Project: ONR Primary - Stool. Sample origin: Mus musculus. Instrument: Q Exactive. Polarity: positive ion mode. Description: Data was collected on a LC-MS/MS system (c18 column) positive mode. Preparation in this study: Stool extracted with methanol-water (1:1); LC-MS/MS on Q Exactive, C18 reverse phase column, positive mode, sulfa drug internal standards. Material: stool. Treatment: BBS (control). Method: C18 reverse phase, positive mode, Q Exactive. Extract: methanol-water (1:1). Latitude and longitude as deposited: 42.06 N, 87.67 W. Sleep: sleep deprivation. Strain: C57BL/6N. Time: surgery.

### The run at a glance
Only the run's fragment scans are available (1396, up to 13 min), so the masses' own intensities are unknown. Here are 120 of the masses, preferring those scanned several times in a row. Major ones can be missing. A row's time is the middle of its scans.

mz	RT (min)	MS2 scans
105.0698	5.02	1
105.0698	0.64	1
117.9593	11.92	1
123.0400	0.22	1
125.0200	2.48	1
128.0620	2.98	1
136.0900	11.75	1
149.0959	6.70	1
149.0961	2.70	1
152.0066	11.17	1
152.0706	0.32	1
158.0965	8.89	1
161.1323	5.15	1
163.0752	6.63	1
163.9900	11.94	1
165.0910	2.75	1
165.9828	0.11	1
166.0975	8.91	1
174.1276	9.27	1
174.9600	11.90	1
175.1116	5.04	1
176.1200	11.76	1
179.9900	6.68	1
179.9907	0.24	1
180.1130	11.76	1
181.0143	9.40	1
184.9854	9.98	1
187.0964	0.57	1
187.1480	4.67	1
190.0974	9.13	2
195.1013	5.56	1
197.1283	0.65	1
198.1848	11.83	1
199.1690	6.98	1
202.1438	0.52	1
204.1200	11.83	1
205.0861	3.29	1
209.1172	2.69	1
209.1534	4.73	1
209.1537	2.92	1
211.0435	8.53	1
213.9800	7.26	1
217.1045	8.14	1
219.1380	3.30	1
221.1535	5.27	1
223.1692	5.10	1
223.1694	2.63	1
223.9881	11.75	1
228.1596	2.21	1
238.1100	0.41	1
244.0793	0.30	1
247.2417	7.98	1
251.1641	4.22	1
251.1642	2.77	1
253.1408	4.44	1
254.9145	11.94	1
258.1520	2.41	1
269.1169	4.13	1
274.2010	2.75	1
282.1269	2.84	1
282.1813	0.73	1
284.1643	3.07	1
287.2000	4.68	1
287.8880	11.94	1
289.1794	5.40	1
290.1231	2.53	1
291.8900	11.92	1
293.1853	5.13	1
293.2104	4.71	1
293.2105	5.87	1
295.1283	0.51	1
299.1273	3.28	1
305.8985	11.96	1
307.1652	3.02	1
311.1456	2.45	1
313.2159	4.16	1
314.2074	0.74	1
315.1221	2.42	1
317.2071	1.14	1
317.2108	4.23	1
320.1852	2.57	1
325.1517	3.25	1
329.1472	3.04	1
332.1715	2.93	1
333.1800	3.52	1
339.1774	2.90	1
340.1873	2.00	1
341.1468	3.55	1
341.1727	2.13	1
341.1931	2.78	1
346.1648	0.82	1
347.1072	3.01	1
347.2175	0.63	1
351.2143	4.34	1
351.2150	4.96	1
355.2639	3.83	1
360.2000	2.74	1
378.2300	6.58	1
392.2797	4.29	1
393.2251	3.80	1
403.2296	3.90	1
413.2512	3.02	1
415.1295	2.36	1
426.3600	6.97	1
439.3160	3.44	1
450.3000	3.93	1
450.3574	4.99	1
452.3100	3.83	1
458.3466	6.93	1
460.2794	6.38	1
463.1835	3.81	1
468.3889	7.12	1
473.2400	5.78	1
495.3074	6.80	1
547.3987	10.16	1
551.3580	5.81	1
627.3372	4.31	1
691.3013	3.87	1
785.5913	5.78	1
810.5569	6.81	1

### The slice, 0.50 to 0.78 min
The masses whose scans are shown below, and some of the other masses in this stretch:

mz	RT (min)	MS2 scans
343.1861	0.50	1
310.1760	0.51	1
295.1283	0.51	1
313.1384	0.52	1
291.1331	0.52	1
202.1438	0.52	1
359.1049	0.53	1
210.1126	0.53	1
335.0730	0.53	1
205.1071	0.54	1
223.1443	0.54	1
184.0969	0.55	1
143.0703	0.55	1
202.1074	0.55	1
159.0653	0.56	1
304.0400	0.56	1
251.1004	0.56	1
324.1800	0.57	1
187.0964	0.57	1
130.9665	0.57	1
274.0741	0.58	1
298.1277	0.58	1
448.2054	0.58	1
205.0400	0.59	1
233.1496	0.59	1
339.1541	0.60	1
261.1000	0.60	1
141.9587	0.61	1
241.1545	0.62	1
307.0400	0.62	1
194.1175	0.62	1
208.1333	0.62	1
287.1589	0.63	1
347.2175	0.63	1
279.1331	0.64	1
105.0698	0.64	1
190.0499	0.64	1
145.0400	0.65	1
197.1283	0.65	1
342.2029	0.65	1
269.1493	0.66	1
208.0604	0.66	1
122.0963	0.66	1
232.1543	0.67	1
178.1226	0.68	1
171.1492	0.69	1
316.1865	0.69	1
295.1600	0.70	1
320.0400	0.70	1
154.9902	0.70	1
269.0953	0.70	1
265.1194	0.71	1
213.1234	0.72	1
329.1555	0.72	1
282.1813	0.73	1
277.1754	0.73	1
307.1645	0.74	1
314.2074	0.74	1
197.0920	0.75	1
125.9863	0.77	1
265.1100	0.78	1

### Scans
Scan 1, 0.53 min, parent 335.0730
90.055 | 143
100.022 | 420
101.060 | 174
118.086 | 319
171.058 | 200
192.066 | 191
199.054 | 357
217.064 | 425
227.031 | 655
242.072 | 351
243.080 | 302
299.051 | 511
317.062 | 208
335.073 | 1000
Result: Best ion formula, uncertain: C12H19N2O5S2+. Estimated probability 0.70.
Peaks:
  90.055 = C3H8NO2+
  100.022 = C4H6NS+
  101.060 = C5H9O2+
  118.086 = C5H12NO2+
  171.058 = C7H11N2OS+
  192.066 = C10H10NO3+
  199.054 = C8H11N2O2S+
  217.064 = C8H13N2O3S+
  227.031 = C9H11N2OS2+
  242.072 = C10H14N2O3S+•
  243.080 = C10H15N2O3S+ (loss of C2H4O2S)
  299.051 = C12H15N2O3S2+ (loss of 2 H2O)
  317.062 = C12H17N2O4S2+ (loss of H2O)
  335.073 = C12H19N2O5S2+ (precursor)

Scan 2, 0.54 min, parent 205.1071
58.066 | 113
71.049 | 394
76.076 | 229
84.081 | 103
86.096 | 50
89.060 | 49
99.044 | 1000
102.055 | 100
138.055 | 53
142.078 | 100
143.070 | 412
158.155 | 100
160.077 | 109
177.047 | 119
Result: Low-mass fragments fit 143.070 C7H11O3+, 99.044 C5H7O2+, 86.096 C5H12N+, 84.081 C5H10N+, 76.076 C3H10NO+, 71.049 C4H7O+, 58.066 C3H8N+. No formula scored well. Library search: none.

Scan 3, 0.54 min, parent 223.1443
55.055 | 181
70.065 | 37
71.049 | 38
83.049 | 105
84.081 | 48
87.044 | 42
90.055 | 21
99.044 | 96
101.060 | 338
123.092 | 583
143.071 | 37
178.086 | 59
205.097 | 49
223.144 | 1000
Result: The ion is C12H19N2O2+. A better scan would help confirm this. Estimated probability 0.97.
Peaks:
  55.055 = C4H7+
  70.065 = C4H8N+
  71.049 = C4H7O+
  83.049 = C5H7O+
  84.081 = C5H10N+
  87.044 = C4H7O2+
  99.044 = C5H7O2+
  101.060 = C5H9O2+
  123.092 = C7H11N2+
  178.086 = C10H12NO2+ (loss of C2H7N)
  223.144 = C12H19N2O2+ (precursor)

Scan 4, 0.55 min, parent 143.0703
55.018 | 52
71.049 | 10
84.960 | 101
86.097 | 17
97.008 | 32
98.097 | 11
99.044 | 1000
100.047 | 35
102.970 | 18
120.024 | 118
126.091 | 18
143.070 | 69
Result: The ion is C7H11O3+. May be an in-source fragment. Estimated probability 0.99.
Peaks:
  55.018 = C3H3O+ (loss of C4H8O2)
  99.044 = C5H7O2+ (loss of C2H4O)
  143.070 = C7H11O3+ (precursor)

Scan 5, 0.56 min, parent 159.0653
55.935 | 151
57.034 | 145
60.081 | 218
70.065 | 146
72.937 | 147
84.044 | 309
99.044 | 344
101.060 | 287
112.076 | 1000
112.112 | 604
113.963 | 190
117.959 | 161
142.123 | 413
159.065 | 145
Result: Neutral losses: C2H4O2 to 99.044. Low-mass fragments fit 101.060 C5H9O2+, 99.044 C5H7O2+, 84.044 C4H6NO+, 57.034 C3H5O+. Possible markers: 84.044 (glutamate or glutamine fragment). No formula scored well. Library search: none.

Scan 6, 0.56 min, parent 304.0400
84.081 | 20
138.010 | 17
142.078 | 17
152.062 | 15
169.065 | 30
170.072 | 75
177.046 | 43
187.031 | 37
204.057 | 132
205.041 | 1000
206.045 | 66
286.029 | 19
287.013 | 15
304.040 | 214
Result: Likely calcium adduct ion: CaC17H12O3+. Estimated probability 0.53.

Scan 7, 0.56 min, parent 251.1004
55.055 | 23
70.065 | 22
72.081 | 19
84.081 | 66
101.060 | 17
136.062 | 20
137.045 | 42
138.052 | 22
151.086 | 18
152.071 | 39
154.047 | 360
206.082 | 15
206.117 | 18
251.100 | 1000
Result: Likely formula C10H16N2O4 ([M+Na]+, ion C10H16N2NaO4+). Estimated probability 0.79. Likely class: Carboxylic acids and derivatives.
Peaks:
  55.055 = C4H7+
  70.065 = C4H8N+
  72.081 = C4H10N+
  84.081 = C5H10N+
  101.060 = C5H9O2+
  138.052 = C5H9NNaO2+
  151.086 = C8H11N2O+
  152.071 = C8H10NO2+ (loss of C2H6NNaO2)
  154.047 = C5H9NNaO3+ (loss of C5H7NO)
  251.100 = C10H16N2NaO4+ (precursor)

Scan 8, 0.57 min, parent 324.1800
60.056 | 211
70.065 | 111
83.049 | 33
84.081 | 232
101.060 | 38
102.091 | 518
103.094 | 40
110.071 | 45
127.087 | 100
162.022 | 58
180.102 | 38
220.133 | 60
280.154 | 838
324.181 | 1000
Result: Low-mass fragments fit 127.087 C6H11N2O+, 110.071 C5H8N3+, 102.091 C5H12NO+, 84.081 C5H10N+, 70.065 C4H8N+. Possible markers: 84.081 (lysine or pipecolate immonium). Candidate ion formulas, none certain: C17H26NO5+, score 0.35. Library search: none.

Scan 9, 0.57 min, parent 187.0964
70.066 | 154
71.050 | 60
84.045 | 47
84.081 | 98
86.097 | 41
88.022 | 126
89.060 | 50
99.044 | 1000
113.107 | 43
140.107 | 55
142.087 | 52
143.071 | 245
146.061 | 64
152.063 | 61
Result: Low-mass fragments fit 143.071 C7H11O3+, 142.087 C7H12NO2+, 99.044 C5H7O2+, 89.060 C4H9O2+, 84.081 C5H10N+, 71.050 C4H7O+, 70.066 C4H8N+. Possible markers: 70.066 (proline immonium). No formula scored well. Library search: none.

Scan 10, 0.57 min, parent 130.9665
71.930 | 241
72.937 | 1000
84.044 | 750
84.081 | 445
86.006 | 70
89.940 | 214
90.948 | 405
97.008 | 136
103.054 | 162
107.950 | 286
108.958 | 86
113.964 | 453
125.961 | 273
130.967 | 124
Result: Likely inorganic or metal-containing ion. Estimated probability 0.80.

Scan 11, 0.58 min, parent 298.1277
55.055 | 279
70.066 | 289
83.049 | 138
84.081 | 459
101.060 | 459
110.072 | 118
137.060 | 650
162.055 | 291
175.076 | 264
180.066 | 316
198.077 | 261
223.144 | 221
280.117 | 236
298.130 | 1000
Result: Likely formula C14H19NO6 ([M+H]+, ion C14H20NO6+). A better scan would help confirm this. Estimated probability 0.85.
Peaks:
  55.055 = C4H7+
  70.066 = C4H8N+
  83.049 = C5H7O+
  84.081 = C5H10N+
  101.060 = C5H9O2+
  137.060 = C8H9O2+
  162.055 = C9H8NO2+
  175.076 = C11H11O2+
  180.066 = C9H10NO3+
  198.077 = C9H12NO4+
  280.117 = C14H18NO5+ (loss of H2O)
  298.130 = C14H20NO6+ (precursor)
Chance of each structure for C14H19NO6 [M+H]+:
  0.20 O=C(O)C(Cc1ccccc1)NCC1(O)OCC(O)C1O
  0.07 O=C(O)C(Cc1ccccc1)NCC(=O)C(O)C(O)CO
  0.73 none of these

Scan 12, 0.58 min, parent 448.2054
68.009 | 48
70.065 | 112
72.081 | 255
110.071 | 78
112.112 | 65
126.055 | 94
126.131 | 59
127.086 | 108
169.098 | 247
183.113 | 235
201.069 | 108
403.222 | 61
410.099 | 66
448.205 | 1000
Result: Low-mass fragments fit 112.112 C7H14N+, 110.071 C5H8N3+, 72.081 C4H10N+, 70.065 C4H8N+. Possible markers: 110.071 (histidine immonium), 70.065 (proline immonium). Candidate ion formulas, none certain: C20H31N3NaO7+, score 0.36. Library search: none.

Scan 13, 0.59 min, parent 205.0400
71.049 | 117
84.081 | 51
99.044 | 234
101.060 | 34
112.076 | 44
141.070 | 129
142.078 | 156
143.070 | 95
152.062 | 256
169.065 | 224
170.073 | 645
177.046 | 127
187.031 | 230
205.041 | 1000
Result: Likely formula C12H9ClO ([M+H]+, ion C12H10ClO+). Estimated probability 0.87.
Peaks:
  71.049 = C4H7O+
  141.070 = C11H9+ (loss of CHClO)
  142.078 = C11H10+•
  152.062 = C12H8+•
  169.065 = C12H9O+ (loss of HCl)
  170.073 = C12H10O+•
  177.046 = C11H10Cl+ (loss of CO)
  187.031 = C12H8Cl+ (loss of H2O)
  205.041 = C12H10ClO+ (precursor)

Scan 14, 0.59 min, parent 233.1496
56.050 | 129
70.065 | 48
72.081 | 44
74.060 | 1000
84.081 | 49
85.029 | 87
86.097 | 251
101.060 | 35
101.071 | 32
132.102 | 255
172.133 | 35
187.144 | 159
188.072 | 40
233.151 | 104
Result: Likely formula C10H20N2O4 ([M+H]+, ion C10H21N2O4+). Estimated probability 0.97. Likely class: Carboxylic acids and derivatives.
Peaks:
  56.050 = C3H6N+
  70.065 = C4H8N+
  72.081 = C4H10N+
  74.060 = C3H8NO+
  84.081 = C5H10N+
  85.029 = C4H5O2+
  86.097 = C5H12N+
  132.102 = C6H14NO2+
  187.144 = C9H19N2O2+ (loss of CH2O2)
  233.151 = C10H21N2O4+ (precursor)

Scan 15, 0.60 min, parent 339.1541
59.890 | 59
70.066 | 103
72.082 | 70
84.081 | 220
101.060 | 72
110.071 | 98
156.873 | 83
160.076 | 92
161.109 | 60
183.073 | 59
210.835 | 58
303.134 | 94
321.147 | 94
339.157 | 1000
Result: Likely formula C16H22N2O6 ([M+H]+, ion C16H23N2O6+). A better scan would help confirm this. Estimated probability 0.76.
Peaks:
  70.066 = C4H8N+
  72.082 = C4H10N+
  84.081 = C5H10N+
  101.060 = C5H9O2+
  160.076 = C10H10NO+
  303.134 = C16H19N2O4+ (loss of 2 H2O)
  339.157 = C16H23N2O6+ (precursor)

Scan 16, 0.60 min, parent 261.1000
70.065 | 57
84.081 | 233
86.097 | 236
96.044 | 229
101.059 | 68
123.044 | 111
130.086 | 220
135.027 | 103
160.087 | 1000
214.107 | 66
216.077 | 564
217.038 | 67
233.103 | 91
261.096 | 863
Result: Low-mass fragments fit 160.087 C9H10N3+, 130.086 C6H12NO2+, 123.044 C7H7O2+, 101.059 C5H9O2+, 96.044 C5H6NO+, 86.097 C5H12N+, 84.081 C5H10N+, 70.065 C4H8N+. Possible markers: 86.097 (leucine or isoleucine immonium), 84.081 (lysine or pipecolate immonium). No formula scored well. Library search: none.

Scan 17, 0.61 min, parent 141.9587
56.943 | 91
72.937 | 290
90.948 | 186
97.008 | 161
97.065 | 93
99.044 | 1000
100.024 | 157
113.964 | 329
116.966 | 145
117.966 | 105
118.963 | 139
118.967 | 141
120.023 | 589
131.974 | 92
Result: Likely iron adduct ion: FeC3H4NO2+. A better scan would help confirm this. Estimated probability 0.95.

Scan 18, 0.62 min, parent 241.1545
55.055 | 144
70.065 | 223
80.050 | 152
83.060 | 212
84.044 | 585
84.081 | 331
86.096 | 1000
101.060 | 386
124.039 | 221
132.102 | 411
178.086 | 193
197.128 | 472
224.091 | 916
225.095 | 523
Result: Best ion formula, uncertain: C12H21N2O3+. Estimated probability 0.75.
Peaks:
  55.055 = C4H7+
  70.065 = C4H8N+
  80.050 = C5H6N+
  83.060 = C4H7N2+
  84.044 = C4H6NO+
  84.081 = C5H10N+
  86.096 = C5H12N+
  101.060 = C5H9O2+
  124.039 = C6H6NO2+
  132.102 = C6H14NO2+
  178.086 = C10H12NO2+
  197.128 = C10H17N2O2+ (loss of C2H4O)

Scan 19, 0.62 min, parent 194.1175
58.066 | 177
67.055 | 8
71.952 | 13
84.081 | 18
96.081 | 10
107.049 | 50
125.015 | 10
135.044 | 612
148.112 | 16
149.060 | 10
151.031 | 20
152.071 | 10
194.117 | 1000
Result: Tentatively (4-carboxyphenyl)methyl-trimethylazanium, C[N+](C)(C)Cc1ccc(C(=O)O)cc1 or a related isomer (C11H16NO2, [M]+). Estimated probability 0.52.
Peaks:
  58.066 = C3H8N+
  107.049 = C7H7O+ (loss of C4H9NO)
  135.044 = C8H7O2+ (loss of C3H9N)
  194.117 = C11H16NO2+ (precursor)
Chance of each structure for C11H16NO2 [M]+:
  0.50 (4-carboxyphenyl)methyl-trimethylazanium, C[N+](C)(C)Cc1ccc(C(=O)O)cc1
  0.06 (3-carboxyphenyl)methyl-trimethylazanium, C[N+](C)(C)Cc1cccc(C(=O)O)c1
  0.44 none of these

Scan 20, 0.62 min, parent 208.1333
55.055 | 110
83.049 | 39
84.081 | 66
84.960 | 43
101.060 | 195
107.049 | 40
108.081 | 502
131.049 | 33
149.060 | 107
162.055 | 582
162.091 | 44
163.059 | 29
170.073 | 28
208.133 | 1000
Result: The ion is C12H18NO2+. Estimated probability 1.00.
Peaks:
  55.055 = C4H7+
  83.049 = C5H7O+
  84.081 = C5H10N+
  101.060 = C5H9O2+
  107.049 = C7H7O+
  108.081 = C7H10N+
  131.049 = C9H7O+
  149.060 = C9H9O2+ (loss of C3H9N)
  162.091 = C10H12NO+ (loss of C2H6O)
  208.133 = C12H18NO2+ (precursor)

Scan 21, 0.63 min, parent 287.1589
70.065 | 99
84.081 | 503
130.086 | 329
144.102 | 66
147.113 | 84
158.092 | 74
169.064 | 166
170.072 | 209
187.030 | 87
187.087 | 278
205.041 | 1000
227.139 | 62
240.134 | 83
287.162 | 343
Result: Best ion formula, uncertain: C13H23N2O5+. A better scan would help confirm this. Estimated probability 0.78.
Peaks:
  70.065 = C4H8N+
  84.081 = C5H10N+
  130.086 = C6H12NO2+
  144.102 = C7H14NO2+
  147.113 = C6H15N2O2+
  169.064 = C12H9O+
  170.072 = C12H10O+•
  187.087 = C11H11N2O+
  227.139 = C11H19N2O3+ (loss of C2H4O2)
  287.162 = C13H23N2O5+ (precursor)

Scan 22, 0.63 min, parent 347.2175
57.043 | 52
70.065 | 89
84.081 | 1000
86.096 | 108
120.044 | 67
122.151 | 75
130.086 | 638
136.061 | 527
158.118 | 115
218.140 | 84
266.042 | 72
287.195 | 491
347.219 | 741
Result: Likely formula C16H30N2O6 ([M+H]+, ion C16H31N2O6+). Estimated probability 0.70. Likely class: Carboxylic acids and derivatives.
Peaks:
  70.065 = C4H8N+
  84.081 = C5H10N+
  86.096 = C5H12N+
  120.044 = C7H6NO+
  130.086 = C6H12NO2+
  136.061 = C4H10NO4+
  158.118 = C8H16NO2+
  218.140 = C10H20NO4+
  287.195 = C14H27N2O4+ (loss of C2H4O2)
  347.219 = C16H31N2O6+ (precursor)

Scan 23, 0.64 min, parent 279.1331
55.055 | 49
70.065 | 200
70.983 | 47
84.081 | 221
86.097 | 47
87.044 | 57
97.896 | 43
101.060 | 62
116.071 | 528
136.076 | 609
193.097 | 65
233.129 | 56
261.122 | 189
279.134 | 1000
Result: Likely formula C14H18N2O4 ([M+H]+, ion C14H19N2O4+). Estimated probability 0.95. Likely class: Carboxylic acids and derivatives.
Peaks:
  55.055 = C4H7+
  70.065 = C4H8N+
  84.081 = C5H10N+
  86.097 = C5H12N+
  87.044 = C4H7O2+
  101.060 = C5H9O2+
  116.071 = C5H10NO2+
  136.076 = C8H10NO+
  193.097 = C10H13N2O2+ (loss of C4H6O2)
  233.129 = C13H17N2O2+ (loss of CH2O2)
  261.122 = C14H17N2O3+ (loss of H2O)
  279.134 = C14H19N2O4+ (precursor)

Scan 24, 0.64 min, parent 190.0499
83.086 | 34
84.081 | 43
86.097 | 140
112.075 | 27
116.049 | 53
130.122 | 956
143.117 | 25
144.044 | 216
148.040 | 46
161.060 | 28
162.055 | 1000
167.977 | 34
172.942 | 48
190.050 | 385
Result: [M+H]+ of C10H7NO3; best candidate, uncertain: Kynurenic acid, O=C(O)c1cc(=O)c2ccccc2[nH]1. Estimated probability 0.66. Likely class: Quinolines and derivatives.
Peaks:
  116.049 = C8H6N+ (loss of C2H2O3)
  144.044 = C9H6NO+ (loss of CH2O2)
  148.040 = C8H6NO2+ (loss of C2H2O)
  162.055 = C9H8NO2+ (loss of CO)
  190.050 = C10H8NO3+ (precursor)
Chance of each structure for C10H7NO3 [M+H]+:
  0.66 Kynurenic acid, O=C(O)c1cc(=O)c2ccccc2[nH]1
  0.05 8-hydroxy-2-quinolinecarboxylic acid, O=C(O)c1ccc2cccc(O)c2n1
  0.03 3-Hydroxyquinoline-2-carboxylic acid, O=C(O)c1nc2ccccc2cc1O
  0.26 none of these

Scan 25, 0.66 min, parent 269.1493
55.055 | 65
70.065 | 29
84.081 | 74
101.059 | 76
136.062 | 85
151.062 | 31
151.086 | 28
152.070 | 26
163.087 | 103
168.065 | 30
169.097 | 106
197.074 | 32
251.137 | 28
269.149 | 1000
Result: Likely formula C13H20N2O4 ([M+H]+, ion C13H21N2O4+). A better scan would help confirm this. Estimated probability 0.71.
Peaks:
  55.055 = C4H7+
  70.065 = C4H8N+
  84.081 = C5H10N+
  101.059 = C5H9O2+
  151.062 = C8H9NO2+•
  151.086 = C8H11N2O+
  152.070 = C8H10NO2+
  163.087 = C9H11N2O+
  168.065 = C8H10NO3+
  169.097 = C8H13N2O2+
  269.149 = C13H21N2O4+ (precursor)
Chance of each structure for C13H20N2O4 [M+H]+:
  0.34 Cc1ncc(CO)c(CNC(C(=O)O)C(C)C)c1O
  0.66 none of these

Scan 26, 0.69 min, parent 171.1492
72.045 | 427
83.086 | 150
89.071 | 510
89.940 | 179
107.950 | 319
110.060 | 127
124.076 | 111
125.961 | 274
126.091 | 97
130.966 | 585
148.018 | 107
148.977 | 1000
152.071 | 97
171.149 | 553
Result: Best ion formula, uncertain: C9H19N2O+. Much of the strong signal is not assigned to this ion.

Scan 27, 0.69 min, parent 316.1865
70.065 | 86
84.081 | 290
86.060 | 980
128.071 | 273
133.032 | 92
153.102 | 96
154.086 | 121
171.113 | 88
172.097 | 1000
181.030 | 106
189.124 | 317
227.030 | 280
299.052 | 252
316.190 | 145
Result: Likely formula C14H25N3O5 ([M+H]+, ion C14H26N3O5+). A better scan would help confirm this. Estimated probability 0.84.
Peaks:
  70.065 = C4H8N+
  84.081 = C5H10N+
  86.060 = C4H8NO+
  128.071 = C6H10NO2+
  153.102 = C8H13N2O+
  154.086 = C8H12NO2+
  171.113 = C8H15N2O2+
  172.097 = C8H14NO3+
  189.124 = C8H17N2O3+
  316.190 = C14H26N3O5+ (precursor)

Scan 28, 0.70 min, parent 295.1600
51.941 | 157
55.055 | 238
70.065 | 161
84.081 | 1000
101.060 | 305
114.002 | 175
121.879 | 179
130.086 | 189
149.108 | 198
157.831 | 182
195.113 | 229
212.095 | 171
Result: Low-mass fragments fit 130.086 C6H12NO2+, 84.081 C5H10N+, 70.065 C4H8N+, 55.055 C4H7+. Possible markers: 84.081 (lysine or pipecolate immonium), 70.065 (proline immonium). No formula scored well. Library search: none.

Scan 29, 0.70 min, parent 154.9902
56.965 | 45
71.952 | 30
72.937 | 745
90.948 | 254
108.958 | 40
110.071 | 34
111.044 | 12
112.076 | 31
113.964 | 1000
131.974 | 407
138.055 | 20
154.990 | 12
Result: Likely inorganic or metal-containing ion. Estimated probability 0.80.

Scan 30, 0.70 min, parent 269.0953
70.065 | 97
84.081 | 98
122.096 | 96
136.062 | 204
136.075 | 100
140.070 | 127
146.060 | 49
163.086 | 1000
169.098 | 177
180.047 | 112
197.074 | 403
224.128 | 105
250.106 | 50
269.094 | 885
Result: Candidate ion formulas, none certain: C12H17N2O3S+, score 0.55. The first would be C12H16N2O3S as [M+H]+. If C12H17N2O3S+: assigned ions: 197.074 C9H13N2OS+, 180.047 C9H10NOS+, 169.098 C8H13N2O2+, 163.086 C9H11N2O+, 146.060 C9H8NO+, 140.070 C7H10NO2+, 136.075 C8H10NO+, 122.096 C8H12N+, 84.081 C5H10N+, 70.065 C4H8N+. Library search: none.

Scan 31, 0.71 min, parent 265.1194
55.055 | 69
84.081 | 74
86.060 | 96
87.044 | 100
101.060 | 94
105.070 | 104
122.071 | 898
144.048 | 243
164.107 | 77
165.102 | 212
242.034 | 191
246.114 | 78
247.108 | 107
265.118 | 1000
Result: Low-mass fragments fit 122.071 C6H8N3+, 105.070 C8H9+, 101.060 C5H9O2+, 87.044 C4H7O2+, 86.060 C4H8NO+, 84.081 C5H10N+, 55.055 C4H7+. No formula scored well. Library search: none.

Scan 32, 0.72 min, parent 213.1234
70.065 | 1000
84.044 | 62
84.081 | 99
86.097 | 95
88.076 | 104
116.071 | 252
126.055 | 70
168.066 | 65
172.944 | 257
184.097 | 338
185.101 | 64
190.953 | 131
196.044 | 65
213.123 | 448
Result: Likely formula C10H16N2O3 ([M+H]+, ion C10H17N2O3+). Estimated probability 0.72. Likely class: Carboxylic acids and derivatives.
Peaks:
  70.065 = C4H8N+
  84.044 = C4H6NO+
  84.081 = C5H10N+
  86.097 = C5H12N+
  88.076 = C4H10NO+
  116.071 = C5H10NO2+ (loss of C5H7NO)
  126.055 = C6H8NO2+ (loss of C4H9NO)
  168.066 = C8H10NO3+ (loss of C2H7N)
  184.097 = C9H14NO3+ (loss of CH3N)
  213.123 = C10H17N2O3+ (precursor)
Chance of each structure for C10H16N2O3 [M+H]+:
  0.19 Pro-Pro, O=C(O)C1CCCN1C(=O)C1CCCN1
  0.81 none of these

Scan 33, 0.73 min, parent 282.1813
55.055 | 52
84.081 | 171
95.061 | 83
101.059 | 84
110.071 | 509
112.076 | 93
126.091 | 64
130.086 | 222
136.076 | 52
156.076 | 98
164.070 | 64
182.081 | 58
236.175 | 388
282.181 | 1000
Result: Likely 3-(1H-imidazol-5-yl)-2-(octanoylamino)propanoic acid, CCCCCCCC(=O)NC(Cc1cnc[nH]1)C(=O)O or a close isomer (C14H23N3O3, [M+H]+). Estimated probability 0.76. Likely class: Carboxylic acids and derivatives.
Peaks:
  55.055 = C4H7+
  84.081 = C5H10N+
  95.061 = C5H7N2+
  101.059 = C5H9O2+
  110.071 = C5H8N3+
  126.091 = C7H12NO+
  130.086 = C6H12NO2+
  136.076 = C8H10NO+
  156.076 = C6H10N3O2+
  164.070 = C9H10NO2+
  182.081 = C9H12NO3+
  236.175 = C13H22N3O+ (loss of CH2O2)
  282.181 = C14H24N3O3+ (precursor)
Chance of each structure for C14H23N3O3 [M+H]+:
  0.20 3-(1H-imidazol-5-yl)-2-(octanoylamino)propanoic acid, CCCCCCCC(=O)NC(Cc1cnc[nH]1)C(=O)O
  0.80 none of these

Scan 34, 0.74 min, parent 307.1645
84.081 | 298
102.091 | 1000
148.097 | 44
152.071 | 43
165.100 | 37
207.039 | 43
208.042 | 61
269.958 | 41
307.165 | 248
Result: Best ion formula, uncertain: C16H23N2O4+. Another ion of the same compound would help confirm this. Estimated probability 0.68.
Peaks:
  84.081 = C5H10N+
  102.091 = C5H12NO+
  148.097 = C6H14NO3+
  152.071 = C8H10NO2+
  307.165 = C16H23N2O4+ (precursor)

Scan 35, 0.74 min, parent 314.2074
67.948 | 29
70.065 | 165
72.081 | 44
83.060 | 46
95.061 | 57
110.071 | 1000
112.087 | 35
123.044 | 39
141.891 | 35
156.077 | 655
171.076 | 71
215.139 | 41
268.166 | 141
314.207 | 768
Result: Likely formula C15H27N3O4 ([M+H]+, ion C15H28N3O4+). A better scan would help confirm this. Estimated probability 0.75.
Peaks:
  70.065 = C4H8N+
  72.081 = C4H10N+
  83.060 = C4H7N2+
  95.061 = C5H7N2+
  110.071 = C5H8N3+
  156.077 = C6H10N3O2+
  171.076 = C7H11N2O3+
  215.139 = C10H19N2O3+ (loss of C5H9NO)
  268.166 = C13H22N3O3+ (loss of C2H6O)
  314.207 = C15H28N3O4+ (precursor)

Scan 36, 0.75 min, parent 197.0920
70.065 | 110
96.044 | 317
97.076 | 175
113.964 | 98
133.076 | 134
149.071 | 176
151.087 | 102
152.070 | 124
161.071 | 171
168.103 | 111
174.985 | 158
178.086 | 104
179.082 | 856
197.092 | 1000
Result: Likely formula C9H12N2O3 ([M+H]+, ion C9H13N2O3+). A better scan would help confirm this. Estimated probability 0.81.
Peaks:
  70.065 = C4H8N+
  96.044 = C5H6NO+
  97.076 = C5H9N2+
  133.076 = C8H9N2+ (loss of CH2O2 + H2O)
  149.071 = C8H9N2O+ (loss of CH4O2)
  151.087 = C8H11N2O+ (loss of CH2O2)
  152.070 = C8H10NO2+ (loss of CH3NO)
  161.071 = C9H9N2O+ (loss of 2 H2O)
  179.082 = C9H11N2O2+ (loss of H2O)
  197.092 = C9H13N2O3+ (precursor)

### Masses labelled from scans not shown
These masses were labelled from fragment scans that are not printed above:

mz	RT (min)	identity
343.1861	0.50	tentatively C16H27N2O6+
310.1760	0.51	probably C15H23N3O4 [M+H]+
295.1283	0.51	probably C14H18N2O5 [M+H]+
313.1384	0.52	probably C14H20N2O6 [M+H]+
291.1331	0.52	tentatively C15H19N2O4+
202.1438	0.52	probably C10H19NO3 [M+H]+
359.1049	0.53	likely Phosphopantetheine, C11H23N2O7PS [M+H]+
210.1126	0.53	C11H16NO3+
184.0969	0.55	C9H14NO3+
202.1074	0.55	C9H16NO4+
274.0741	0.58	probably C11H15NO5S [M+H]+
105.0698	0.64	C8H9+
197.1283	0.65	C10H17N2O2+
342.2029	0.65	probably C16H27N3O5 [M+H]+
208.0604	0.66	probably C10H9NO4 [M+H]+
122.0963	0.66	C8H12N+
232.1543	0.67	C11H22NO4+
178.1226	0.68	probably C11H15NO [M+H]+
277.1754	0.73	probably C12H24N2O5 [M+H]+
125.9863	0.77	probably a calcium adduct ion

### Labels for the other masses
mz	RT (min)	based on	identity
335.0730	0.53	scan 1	tentatively C12H19N2O5S2+
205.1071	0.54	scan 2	unknown
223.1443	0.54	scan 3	probably C12H19N2O2+
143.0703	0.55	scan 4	C7H11O3+
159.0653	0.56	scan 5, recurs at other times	unknown (perhaps background, or a peak's tail)
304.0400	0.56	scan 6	probably a calcium adduct ion
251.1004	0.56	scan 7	probably C10H16N2O4 [M+Na]+
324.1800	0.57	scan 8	unknown
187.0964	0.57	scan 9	unknown
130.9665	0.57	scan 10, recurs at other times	probably an inorganic or metal-containing ion (perhaps background, or a peak's tail)
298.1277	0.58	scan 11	probably C14H19NO6 [M+H]+
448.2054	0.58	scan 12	unknown
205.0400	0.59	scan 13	probably C12H9ClO [M+H]+
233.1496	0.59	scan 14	probably C10H20N2O4 [M+H]+
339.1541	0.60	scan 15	probably C16H22N2O6 [M+H]+
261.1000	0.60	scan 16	unknown
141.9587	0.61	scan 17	probably an iron adduct ion
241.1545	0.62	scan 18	tentatively C12H21N2O3+
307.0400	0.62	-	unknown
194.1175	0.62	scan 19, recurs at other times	tentatively (4-carboxyphenyl)methyl-trimethylazanium or an isomer, C11H16NO2 [M]+, usually a lab contaminant (perhaps background, or a peak's tail)
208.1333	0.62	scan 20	C12H18NO2+
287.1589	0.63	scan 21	tentatively C13H23N2O5+
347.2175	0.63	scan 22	probably C16H30N2O6 [M+H]+
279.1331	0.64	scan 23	probably C14H18N2O4 [M+H]+
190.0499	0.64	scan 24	tentatively Kynurenic acid, C10H7NO3 [M+H]+
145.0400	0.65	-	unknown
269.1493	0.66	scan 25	probably C13H20N2O4 [M+H]+
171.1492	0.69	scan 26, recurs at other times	tentatively C9H19N2O+ (the spectrum may be mixed) (perhaps background, or a peak's tail)
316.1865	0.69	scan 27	probably C14H25N3O5 [M+H]+
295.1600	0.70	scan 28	unknown
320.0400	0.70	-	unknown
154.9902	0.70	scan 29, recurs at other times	probably an inorganic or metal-containing ion (perhaps background, or a peak's tail)
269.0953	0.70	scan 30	unknown
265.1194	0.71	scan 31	unknown
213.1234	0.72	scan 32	probably C10H16N2O3 [M+H]+
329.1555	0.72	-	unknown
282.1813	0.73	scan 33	likely 3-(1H-imidazol-5-yl)-2-(octanoylamino)propanoic acid or an isomer, C14H23N3O3 [M+H]+
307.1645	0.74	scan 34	tentatively C16H23N2O4+
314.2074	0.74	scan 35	probably C15H27N3O4 [M+H]+
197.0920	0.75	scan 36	probably C9H12N2O3 [M+H]+
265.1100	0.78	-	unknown